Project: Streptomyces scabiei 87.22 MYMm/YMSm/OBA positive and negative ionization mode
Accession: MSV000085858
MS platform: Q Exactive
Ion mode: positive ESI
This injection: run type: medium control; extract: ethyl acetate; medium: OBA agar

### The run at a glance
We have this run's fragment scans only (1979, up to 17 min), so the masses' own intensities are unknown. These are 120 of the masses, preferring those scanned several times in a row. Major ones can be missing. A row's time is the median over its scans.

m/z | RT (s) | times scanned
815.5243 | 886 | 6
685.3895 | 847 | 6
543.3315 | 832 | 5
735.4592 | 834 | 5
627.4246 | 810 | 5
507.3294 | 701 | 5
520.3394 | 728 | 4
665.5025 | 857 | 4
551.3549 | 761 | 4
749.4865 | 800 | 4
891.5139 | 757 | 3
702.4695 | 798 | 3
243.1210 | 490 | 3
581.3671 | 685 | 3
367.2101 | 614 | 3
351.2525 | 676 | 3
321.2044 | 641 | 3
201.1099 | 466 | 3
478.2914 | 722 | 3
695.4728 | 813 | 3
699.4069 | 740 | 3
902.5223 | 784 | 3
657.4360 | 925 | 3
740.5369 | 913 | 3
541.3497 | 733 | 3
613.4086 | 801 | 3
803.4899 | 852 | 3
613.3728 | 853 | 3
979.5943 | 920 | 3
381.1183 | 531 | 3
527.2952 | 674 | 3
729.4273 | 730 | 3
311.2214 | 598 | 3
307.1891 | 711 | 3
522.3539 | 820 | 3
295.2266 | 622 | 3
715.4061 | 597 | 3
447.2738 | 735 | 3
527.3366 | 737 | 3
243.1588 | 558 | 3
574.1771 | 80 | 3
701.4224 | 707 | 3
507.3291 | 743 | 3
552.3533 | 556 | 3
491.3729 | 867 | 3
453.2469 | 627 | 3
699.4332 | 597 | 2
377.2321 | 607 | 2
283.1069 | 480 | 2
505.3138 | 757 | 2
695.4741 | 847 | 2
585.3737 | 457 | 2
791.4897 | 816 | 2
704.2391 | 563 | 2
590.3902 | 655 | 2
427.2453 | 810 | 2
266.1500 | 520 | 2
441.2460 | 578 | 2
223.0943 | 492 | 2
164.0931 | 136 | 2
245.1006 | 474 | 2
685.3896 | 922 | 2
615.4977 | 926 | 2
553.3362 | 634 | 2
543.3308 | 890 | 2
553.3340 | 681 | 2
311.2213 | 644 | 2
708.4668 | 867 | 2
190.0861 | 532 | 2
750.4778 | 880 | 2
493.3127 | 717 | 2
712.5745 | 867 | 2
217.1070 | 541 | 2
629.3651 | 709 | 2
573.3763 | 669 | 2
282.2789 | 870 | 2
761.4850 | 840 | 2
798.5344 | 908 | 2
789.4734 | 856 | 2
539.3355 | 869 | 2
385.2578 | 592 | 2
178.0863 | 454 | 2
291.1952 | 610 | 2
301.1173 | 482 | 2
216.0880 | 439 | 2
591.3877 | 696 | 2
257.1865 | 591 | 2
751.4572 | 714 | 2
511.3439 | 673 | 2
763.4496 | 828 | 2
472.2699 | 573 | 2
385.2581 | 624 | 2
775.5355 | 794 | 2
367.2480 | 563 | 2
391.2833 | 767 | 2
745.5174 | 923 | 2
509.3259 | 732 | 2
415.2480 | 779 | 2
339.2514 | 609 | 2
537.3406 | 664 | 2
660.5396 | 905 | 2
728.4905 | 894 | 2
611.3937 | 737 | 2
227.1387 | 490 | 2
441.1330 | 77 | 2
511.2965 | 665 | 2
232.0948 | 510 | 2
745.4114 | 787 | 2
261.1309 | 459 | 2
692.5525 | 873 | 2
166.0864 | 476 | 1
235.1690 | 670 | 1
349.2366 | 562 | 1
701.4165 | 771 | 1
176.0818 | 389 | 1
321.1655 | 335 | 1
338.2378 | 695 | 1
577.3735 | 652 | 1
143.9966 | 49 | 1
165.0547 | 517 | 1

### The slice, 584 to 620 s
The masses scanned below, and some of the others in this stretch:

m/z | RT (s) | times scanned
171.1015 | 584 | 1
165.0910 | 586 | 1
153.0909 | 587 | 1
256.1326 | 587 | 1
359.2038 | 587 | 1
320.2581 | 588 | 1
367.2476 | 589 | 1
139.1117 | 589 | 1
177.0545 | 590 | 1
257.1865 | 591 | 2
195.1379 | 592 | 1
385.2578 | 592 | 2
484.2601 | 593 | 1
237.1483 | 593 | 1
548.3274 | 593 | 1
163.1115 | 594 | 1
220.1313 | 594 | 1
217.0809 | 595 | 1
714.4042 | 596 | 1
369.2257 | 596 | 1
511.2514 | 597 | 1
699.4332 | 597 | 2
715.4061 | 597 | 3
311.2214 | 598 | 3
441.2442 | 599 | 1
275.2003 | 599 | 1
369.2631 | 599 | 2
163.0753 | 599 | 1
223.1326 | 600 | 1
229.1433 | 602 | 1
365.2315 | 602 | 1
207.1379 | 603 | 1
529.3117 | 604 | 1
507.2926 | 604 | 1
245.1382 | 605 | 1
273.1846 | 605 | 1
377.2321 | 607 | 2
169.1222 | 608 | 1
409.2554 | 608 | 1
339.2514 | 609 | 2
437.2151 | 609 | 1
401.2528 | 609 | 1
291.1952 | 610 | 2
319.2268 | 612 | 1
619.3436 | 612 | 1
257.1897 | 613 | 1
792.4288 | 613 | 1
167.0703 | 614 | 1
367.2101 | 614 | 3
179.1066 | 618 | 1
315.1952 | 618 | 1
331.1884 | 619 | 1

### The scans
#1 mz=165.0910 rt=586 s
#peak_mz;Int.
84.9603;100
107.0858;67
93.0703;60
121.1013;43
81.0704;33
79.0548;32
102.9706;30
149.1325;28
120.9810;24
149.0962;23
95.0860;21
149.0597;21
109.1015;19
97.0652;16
Ion formula C10H13O2+; adduct and structure open. Confidence 1.00.
Peak assignments:
149.0597 = C9H9O2+
121.1013 = C9H13+
109.1015 = C8H13+
107.0858 = C8H11+
97.0652 = C6H9O+
95.0860 = C7H11+
93.0703 = C7H9+
81.0704 = C6H9+
79.0548 = C6H7+
Ranked candidates for C10H12O2 [M+H]+:
Eugenol, C=CCc1ccc(O)c(OC)c1 (0.07)
1-phenylethyl acetate, CC(=O)OC(C)c1ccccc1 (0.05)
Benzyl propionate, CCC(=O)OCc1ccccc1 (0.03)
not listed (0.85)

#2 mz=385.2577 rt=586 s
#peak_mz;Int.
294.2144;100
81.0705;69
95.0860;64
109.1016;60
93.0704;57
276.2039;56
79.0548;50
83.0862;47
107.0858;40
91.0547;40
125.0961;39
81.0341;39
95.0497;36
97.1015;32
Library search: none. Formula: undetermined. Small ions: 125.0961 C8H13O+, 109.1016 C8H13+, 107.0858 C8H11+, 97.1015 C7H13+, 95.0860 C7H11+, 95.0497 C6H7O+, 93.0704 C7H9+, 91.0547 C7H7+, 83.0862 C6H11+, 81.0705 C6H9+, 81.0341 C5H5O+, 79.0548 C6H7+.

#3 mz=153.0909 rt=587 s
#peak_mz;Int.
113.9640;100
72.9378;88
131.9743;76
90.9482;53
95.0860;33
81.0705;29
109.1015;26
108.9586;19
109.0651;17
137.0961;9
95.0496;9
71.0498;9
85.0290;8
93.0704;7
Ion formula C9H13O2+; adduct and structure open. Much of the strong signal is not assigned to this ion.

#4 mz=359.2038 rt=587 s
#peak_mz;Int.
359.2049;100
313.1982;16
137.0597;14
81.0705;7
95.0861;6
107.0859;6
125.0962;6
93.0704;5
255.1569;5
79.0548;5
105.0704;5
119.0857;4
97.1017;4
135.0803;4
Tentative composition C22H31O2S+. Confidence 0.68.
Peak assignments:
359.2049 = C22H31O2S+ precursor
313.1982 = C21H29S+
137.0597 = C8H9O2+
135.0803 = C9H11O+
125.0962 = C8H13O+
119.0857 = C9H11+
107.0859 = C8H11+
105.0704 = C8H9+
97.1017 = C7H13+
95.0861 = C7H11+
93.0704 = C7H9+
81.0705 = C6H9+
79.0548 = C6H7+
Ranked candidates for C22H30O2S [M+H]+:
Salirasib, CC(C)=CCCC(C)=CCCC(C)=CCSc1ccccc1C(=O)O (0.10)
C#CCS(=O)C1CCC2(C)C(=CCC3C4CCC(=O)C4(C)CCC32)C1 (0.06)
C=C(CO)C1CCC2C3CC4SCC5(CCC(=O)C=C45)C3CCC12C (0.04)
not listed (0.80)

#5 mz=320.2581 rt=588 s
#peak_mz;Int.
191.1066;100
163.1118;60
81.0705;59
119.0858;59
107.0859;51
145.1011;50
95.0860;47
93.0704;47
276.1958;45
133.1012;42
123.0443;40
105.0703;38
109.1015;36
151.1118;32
Ion formula C20H34NO2+; adduct and structure open. Confidence 1.00.
Peak assignments:
276.1958 = C17H26NO2+
191.1066 = C12H15O2+
163.1118 = C11H15O+
151.1118 = C10H15O+
145.1011 = C11H13+
133.1012 = C10H13+
123.0443 = C7H7O2+
119.0858 = C9H11+
109.1015 = C8H13+
107.0859 = C8H11+
105.0703 = C8H9+
95.0860 = C7H11+
93.0704 = C7H9+
81.0705 = C6H9+

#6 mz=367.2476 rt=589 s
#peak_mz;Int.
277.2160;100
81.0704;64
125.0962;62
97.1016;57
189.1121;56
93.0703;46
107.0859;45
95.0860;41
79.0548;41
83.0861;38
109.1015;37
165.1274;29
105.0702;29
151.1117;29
C21H35O5+; most likely C21H34O5 as [M+H]+. No structure assigned. Confidence 0.79.
Peak assignments:
277.2160 = C18H29O2+
189.1121 = C9H17O4+
165.1274 = C11H17O+
151.1117 = C10H15O+
125.0962 = C8H13O+
109.1015 = C8H13+
107.0859 = C8H11+
105.0702 = C8H9+
97.1016 = C7H13+
95.0860 = C7H11+
93.0703 = C7H9+
83.0861 = C6H11+
81.0704 = C6H9+
79.0548 = C6H7+

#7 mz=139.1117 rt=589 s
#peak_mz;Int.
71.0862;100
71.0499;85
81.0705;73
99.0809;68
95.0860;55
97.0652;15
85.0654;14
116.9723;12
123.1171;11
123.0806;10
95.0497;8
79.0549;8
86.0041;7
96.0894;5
Ion formula C9H15O+; adduct and structure open. Confidence 0.99.
Peak assignments:
123.0806 = C8H11O+
99.0809 = C6H11O+
97.0652 = C6H9O+
95.0860 = C7H11+
95.0497 = C6H7O+
85.0654 = C5H9O+
81.0705 = C6H9+
79.0549 = C6H7+
71.0862 = C5H11+
71.0499 = C4H7O+

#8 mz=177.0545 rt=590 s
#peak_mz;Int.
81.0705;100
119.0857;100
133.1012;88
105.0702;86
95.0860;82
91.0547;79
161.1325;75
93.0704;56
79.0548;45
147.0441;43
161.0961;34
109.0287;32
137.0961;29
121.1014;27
Ion formula C10H9O3+; adduct and structure open.

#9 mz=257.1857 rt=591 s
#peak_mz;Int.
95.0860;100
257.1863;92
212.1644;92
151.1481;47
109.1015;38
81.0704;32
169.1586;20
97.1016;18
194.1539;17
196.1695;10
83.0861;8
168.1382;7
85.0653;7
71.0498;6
C13H25N2O3+; most likely C13H24N2O3 as [M+H]+. No structure assigned. Confidence 0.96. Likely class: Carboxylic acids and derivatives.
Peak assignments:
257.1863 = C13H25N2O3+ precursor
212.1644 = C12H22NO2+
196.1695 = C12H22NO+
194.1539 = C12H20NO+
169.1586 = C11H21O+
168.1382 = C10H18NO+
151.1481 = C11H19+
109.1015 = C8H13+
97.1016 = C7H13+
95.0860 = C7H11+
85.0653 = C5H9O+
83.0861 = C6H11+
81.0704 = C6H9+
71.0498 = C4H7O+

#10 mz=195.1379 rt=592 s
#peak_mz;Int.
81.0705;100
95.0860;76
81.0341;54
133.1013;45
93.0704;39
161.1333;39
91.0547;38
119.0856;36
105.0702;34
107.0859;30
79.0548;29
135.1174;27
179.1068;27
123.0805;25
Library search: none. Formula: undetermined. Mass differences fit C2H4O2 to 135.1174. Small ions: 135.1174 C10H15+, 133.1013 C10H13+, 123.0805 C8H11O+, 119.0856 C9H11+, 107.0859 C8H11+, 105.0702 C8H9+, 95.0860 C7H11+, 93.0704 C7H9+, 91.0547 C7H7+, 81.0705 C6H9+, 81.0341 C5H5O+, 79.0548 C6H7+.

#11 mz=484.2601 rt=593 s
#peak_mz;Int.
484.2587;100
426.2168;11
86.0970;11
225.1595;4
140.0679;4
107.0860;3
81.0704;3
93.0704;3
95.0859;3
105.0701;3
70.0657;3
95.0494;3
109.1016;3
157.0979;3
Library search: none. Formula: undetermined. Small ions: 157.0979 C7H13N2O2+, 109.1016 C8H13+, 107.0860 C8H11+, 105.0701 C8H9+, 95.0859 C7H11+, 95.0494 C6H7O+, 93.0704 C7H9+, 86.0970 C5H12N+, 81.0704 C6H9+, 70.0657 C4H8N+.

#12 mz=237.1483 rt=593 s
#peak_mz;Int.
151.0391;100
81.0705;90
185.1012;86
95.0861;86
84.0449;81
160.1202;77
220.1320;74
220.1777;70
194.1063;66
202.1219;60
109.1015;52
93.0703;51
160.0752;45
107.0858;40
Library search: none. Formula: undetermined. Small ions: 109.1015 C8H13+, 107.0858 C8H11+, 95.0861 C7H11+, 93.0703 C7H9+, 81.0705 C6H9+.

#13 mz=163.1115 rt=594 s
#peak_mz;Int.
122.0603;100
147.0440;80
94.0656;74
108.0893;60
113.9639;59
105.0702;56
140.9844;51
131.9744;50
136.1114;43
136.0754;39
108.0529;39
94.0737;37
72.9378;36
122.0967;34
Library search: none. Formula: undetermined. Small ions: 122.0967 C8H12N+, 105.0702 C8H9+, 94.0656 C6H8N+.

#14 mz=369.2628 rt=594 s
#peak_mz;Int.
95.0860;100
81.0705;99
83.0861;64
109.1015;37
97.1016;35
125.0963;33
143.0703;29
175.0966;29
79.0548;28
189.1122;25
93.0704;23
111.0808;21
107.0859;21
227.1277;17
Ion formula C21H37O5+; adduct and structure open. Confidence 0.90.
Peak assignments:
227.1277 = C12H19O4+
189.1122 = C9H17O4+
175.0966 = C8H15O4+
143.0703 = C7H11O3+
125.0963 = C8H13O+
111.0808 = C7H11O+
109.1015 = C8H13+
107.0859 = C8H11+
97.1016 = C7H13+
95.0860 = C7H11+
93.0704 = C7H9+
83.0861 = C6H11+
81.0705 = C6H9+
79.0548 = C6H7+

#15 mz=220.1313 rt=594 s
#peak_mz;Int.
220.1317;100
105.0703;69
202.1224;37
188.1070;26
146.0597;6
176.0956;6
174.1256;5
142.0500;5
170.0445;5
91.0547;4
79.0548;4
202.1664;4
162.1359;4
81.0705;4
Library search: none. Formula: undetermined. Mass differences fit H2O to 202.1224. Small ions: 81.0705 C6H9+, 79.0548 C6H7+.

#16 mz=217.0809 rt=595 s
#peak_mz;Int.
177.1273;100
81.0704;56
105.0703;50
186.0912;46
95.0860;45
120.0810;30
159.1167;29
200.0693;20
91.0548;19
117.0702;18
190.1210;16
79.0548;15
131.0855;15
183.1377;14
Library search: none. Formula: undetermined. Small ions: 131.0855 C10H11+, 117.0702 C9H9+, 105.0703 C8H9+, 91.0548 C7H7+, 79.0548 C6H7+.

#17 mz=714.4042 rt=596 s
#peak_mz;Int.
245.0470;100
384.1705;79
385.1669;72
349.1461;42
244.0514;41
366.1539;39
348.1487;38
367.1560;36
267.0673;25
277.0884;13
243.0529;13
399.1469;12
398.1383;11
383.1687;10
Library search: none. Formula: undetermined.

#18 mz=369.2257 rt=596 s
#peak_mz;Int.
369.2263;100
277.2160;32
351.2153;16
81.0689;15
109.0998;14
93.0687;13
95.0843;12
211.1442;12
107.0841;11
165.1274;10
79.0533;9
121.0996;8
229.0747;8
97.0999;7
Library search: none. Formula: undetermined. Mass differences fit H2O to 351.2153. Small ions: 165.1274 C11H17O+.

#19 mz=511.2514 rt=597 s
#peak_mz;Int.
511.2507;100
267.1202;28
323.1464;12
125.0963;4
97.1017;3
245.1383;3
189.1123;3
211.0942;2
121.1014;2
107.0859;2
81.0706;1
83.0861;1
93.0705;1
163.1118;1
Tentative composition C24H40NaO10+. Confidence 0.88.
Peak assignments:
511.2507 = C24H40NaO10+ precursor
323.1464 = C15H24NaO6+
267.1202 = C12H20NaO5+
245.1383 = C12H21O5+
211.0942 = C9H16NaO4+
189.1123 = C9H17O4+
125.0963 = C8H13O+
121.1014 = C9H13+
107.0859 = C8H11+
97.1017 = C7H13+
93.0705 = C7H9+
83.0861 = C6H11+
81.0706 = C6H9+

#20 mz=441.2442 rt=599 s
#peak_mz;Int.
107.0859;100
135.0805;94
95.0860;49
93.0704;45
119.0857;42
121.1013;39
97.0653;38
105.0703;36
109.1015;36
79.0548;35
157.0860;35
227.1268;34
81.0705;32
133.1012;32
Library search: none. Formula candidates: C18H37N2O10+ 0.42. Small ions: 157.0860 C8H13O3+, 135.0805 C9H11O+, 133.1012 C10H13+, 121.1013 C9H13+, 119.0857 C9H11+, 109.1015 C8H13+, 107.0859 C8H11+, 105.0703 C8H9+, 97.0653 C6H9O+, 95.0860 C7H11+, 93.0704 C7H9+, 81.0705 C6H9+, 79.0548 C6H7+.

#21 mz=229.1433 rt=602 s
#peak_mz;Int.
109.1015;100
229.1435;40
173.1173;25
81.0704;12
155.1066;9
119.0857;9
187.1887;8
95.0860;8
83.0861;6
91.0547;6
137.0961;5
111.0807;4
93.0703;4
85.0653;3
C12H21O4+; most likely C12H20O4 as [M+H]+. No structure assigned. Confidence 0.92.
Peak assignments:
229.1435 = C12H21O4+ precursor
173.1173 = C9H17O3+
155.1066 = C9H15O2+
137.0961 = C9H13O+
119.0857 = C9H11+
111.0807 = C7H11O+
109.1015 = C8H13+
95.0860 = C7H11+
91.0547 = C7H7+
83.0861 = C6H11+
81.0704 = C6H9+

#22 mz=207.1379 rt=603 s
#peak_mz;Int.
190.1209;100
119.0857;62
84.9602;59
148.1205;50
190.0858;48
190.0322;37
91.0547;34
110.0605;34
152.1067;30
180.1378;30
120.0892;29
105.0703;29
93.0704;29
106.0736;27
Tentative composition C13H19O2+. Much of the strong signal is not assigned to this ion.

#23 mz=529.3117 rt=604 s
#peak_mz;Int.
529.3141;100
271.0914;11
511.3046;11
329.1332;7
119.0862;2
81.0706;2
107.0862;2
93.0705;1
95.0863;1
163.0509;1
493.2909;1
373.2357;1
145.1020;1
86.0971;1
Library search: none. Formula: undetermined. Mass differences fit 2 H2O to 493.2909. Small ions: 119.0862 C9H11+, 107.0862 C8H11+, 93.0705 C7H9+, 86.0971 C5H12N+.

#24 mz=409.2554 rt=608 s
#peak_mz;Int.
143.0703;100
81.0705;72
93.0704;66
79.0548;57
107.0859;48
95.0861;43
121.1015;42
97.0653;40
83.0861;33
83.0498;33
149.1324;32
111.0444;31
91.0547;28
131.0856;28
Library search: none. Formula candidates: C21H36F3O4+ 0.20. Small ions: 149.1324 C11H17+, 143.0703 C7H11O3+, 131.0856 C10H11+, 121.1015 C9H13+, 111.0444 C6H7O2+, 107.0859 C8H11+, 97.0653 C6H9O+, 95.0861 C7H11+, 93.0704 C7H9+, 91.0547 C7H7+, 83.0861 C6H11+, 83.0498 C5H7O+, 81.0705 C6H9+, 79.0548 C6H7+.

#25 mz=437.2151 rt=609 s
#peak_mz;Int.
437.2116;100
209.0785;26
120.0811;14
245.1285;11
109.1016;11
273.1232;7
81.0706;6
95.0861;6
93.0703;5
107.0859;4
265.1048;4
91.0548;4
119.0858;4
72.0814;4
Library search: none. Formula: undetermined. Small ions: 120.0811 C8H10N+, 119.0858 C9H11+, 109.1016 C8H13+, 107.0859 C8H11+, 95.0861 C7H11+, 93.0703 C7H9+, 91.0548 C7H7+.

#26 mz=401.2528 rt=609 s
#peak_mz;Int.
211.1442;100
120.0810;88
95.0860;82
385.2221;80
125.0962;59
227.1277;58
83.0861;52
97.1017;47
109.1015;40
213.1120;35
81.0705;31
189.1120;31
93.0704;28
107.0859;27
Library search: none. Formula: undetermined. Small ions: 125.0962 C8H13O+, 120.0810 C8H10N+, 109.1015 C8H13+, 107.0859 C8H11+, 97.1017 C7H13+, 95.0860 C7H11+, 93.0704 C7H9+, 83.0861 C6H11+, 81.0705 C6H9+.

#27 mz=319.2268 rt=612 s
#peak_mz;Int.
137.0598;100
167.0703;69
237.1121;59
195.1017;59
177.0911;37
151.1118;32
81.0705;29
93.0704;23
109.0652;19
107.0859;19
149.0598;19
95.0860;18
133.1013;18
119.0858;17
C20H31O3+; most likely C20H30O3 as [M+H]+. No structure assigned. Confidence 0.85.
Peak assignments:
195.1017 = C11H15O3+
177.0911 = C11H13O2+
167.0703 = C9H11O3+
151.1118 = C10H15O+
149.0598 = C9H9O2+
137.0598 = C8H9O2+
133.1013 = C10H13+
119.0858 = C9H11+
109.0652 = C7H9O+
107.0859 = C8H11+
95.0860 = C7H11+
93.0704 = C7H9+
81.0705 = C6H9+

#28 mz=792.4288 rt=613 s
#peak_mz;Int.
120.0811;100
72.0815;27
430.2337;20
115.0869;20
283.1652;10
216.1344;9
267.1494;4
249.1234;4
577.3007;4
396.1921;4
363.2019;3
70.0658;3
Tentative composition C41H58N7O9+. Confidence 0.79.
Peak assignments:
430.2337 = C23H32N3O5+
283.1652 = C14H23N2O4+
267.1494 = C17H19N2O+
249.1234 = C13H17N2O3+
216.1344 = C9H18N3O3+
120.0811 = C8H10N+
115.0869 = C5H11N2O+
72.0815 = C4H10N+

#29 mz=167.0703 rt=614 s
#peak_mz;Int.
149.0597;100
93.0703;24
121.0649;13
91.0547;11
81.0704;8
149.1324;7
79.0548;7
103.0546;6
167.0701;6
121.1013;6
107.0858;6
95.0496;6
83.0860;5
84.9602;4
Ion formula C9H11O3+; adduct and structure open. Confidence 1.00.
Peak assignments:
167.0701 = C9H11O3+ precursor
149.0597 = C9H9O2+
121.0649 = C8H9O+
103.0546 = C8H7+
95.0496 = C6H7O+
93.0703 = C7H9+
91.0547 = C7H7+
83.0860 = C6H11+
81.0704 = C6H9+
79.0548 = C6H7+

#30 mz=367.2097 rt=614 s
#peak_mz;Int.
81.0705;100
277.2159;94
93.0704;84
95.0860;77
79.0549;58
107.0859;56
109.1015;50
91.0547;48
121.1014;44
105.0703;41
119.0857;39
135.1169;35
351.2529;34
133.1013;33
Tentative composition C18H32NaO6+. Confidence 0.63.
Peak assignments:
135.1169 = C10H15+
133.1013 = C10H13+
121.1014 = C9H13+
119.0857 = C9H11+
109.1015 = C8H13+
107.0859 = C8H11+
105.0703 = C8H9+
95.0860 = C7H11+
93.0704 = C7H9+
91.0547 = C7H7+
81.0705 = C6H9+
79.0549 = C6H7+

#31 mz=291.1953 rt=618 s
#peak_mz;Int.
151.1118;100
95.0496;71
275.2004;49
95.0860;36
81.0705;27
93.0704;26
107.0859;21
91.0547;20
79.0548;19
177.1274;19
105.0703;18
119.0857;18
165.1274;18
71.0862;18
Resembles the [M+H-H2O]+ spectrum of FA 18:3;O2 (m/z 293.2111); the precursor differs by -H2. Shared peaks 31, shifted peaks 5. That gives C18H27O3+. The formula is firmer than the structure.
Peak assignments:
177.1274 = C12H17O+
165.1274 = C11H17O+
119.0857 = C9H11+
107.0859 = C8H11+
105.0703 = C8H9+
95.0860 = C7H11+
95.0496 = C6H7O+
93.0704 = C7H9+
91.0547 = C7H7+
81.0705 = C6H9+
79.0548 = C6H7+
71.0862 = C5H11+

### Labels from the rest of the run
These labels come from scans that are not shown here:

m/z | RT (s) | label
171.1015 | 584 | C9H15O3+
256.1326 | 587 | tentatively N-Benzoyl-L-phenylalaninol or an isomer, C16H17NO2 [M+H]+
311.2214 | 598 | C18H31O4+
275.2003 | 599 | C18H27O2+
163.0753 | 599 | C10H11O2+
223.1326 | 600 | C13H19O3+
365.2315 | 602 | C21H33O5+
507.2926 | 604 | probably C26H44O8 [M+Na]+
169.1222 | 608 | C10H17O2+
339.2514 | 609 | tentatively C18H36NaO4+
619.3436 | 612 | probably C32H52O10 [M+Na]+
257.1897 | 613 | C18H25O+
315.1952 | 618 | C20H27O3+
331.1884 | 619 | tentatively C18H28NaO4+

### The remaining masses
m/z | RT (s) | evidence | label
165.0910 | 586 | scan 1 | C10H13O2+
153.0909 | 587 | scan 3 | probably C9H13O2+ (the spectrum may be mixed)
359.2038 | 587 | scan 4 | tentatively C22H31O2S+
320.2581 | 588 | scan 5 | C20H34NO2+
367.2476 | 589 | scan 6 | probably C21H34O5 [M+H]+
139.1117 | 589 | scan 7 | C9H15O+
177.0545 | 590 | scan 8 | probably C10H9O3+
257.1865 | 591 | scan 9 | probably C13H24N2O3 [M+H]+
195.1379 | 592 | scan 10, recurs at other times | no label (perhaps background, or a peak's tail)
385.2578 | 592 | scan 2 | no label
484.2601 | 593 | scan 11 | no label
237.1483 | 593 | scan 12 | no label
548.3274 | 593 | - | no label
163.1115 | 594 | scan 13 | no label
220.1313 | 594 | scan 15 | no label
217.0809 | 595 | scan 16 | no label
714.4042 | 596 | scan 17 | no label
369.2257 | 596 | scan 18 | no label
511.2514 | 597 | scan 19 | tentatively C24H40NaO10+
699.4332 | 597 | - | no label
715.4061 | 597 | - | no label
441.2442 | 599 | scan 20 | no label
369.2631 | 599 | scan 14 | C21H37O5+
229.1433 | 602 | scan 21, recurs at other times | probably C12H20O4 [M+H]+ (perhaps background, or a peak's tail)
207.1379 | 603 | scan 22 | tentatively C13H19O2+ (the spectrum may be mixed)
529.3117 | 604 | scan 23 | no label
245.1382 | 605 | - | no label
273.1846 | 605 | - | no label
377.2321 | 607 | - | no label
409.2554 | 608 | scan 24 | no label
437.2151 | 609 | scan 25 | no label
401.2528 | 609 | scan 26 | no label
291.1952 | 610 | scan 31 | C18H27O3+
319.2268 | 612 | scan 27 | probably C20H30O3 [M+H]+
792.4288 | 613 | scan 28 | tentatively C41H58N7O9+
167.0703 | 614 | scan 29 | C9H11O3+
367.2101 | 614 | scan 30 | tentatively C18H32NaO6+
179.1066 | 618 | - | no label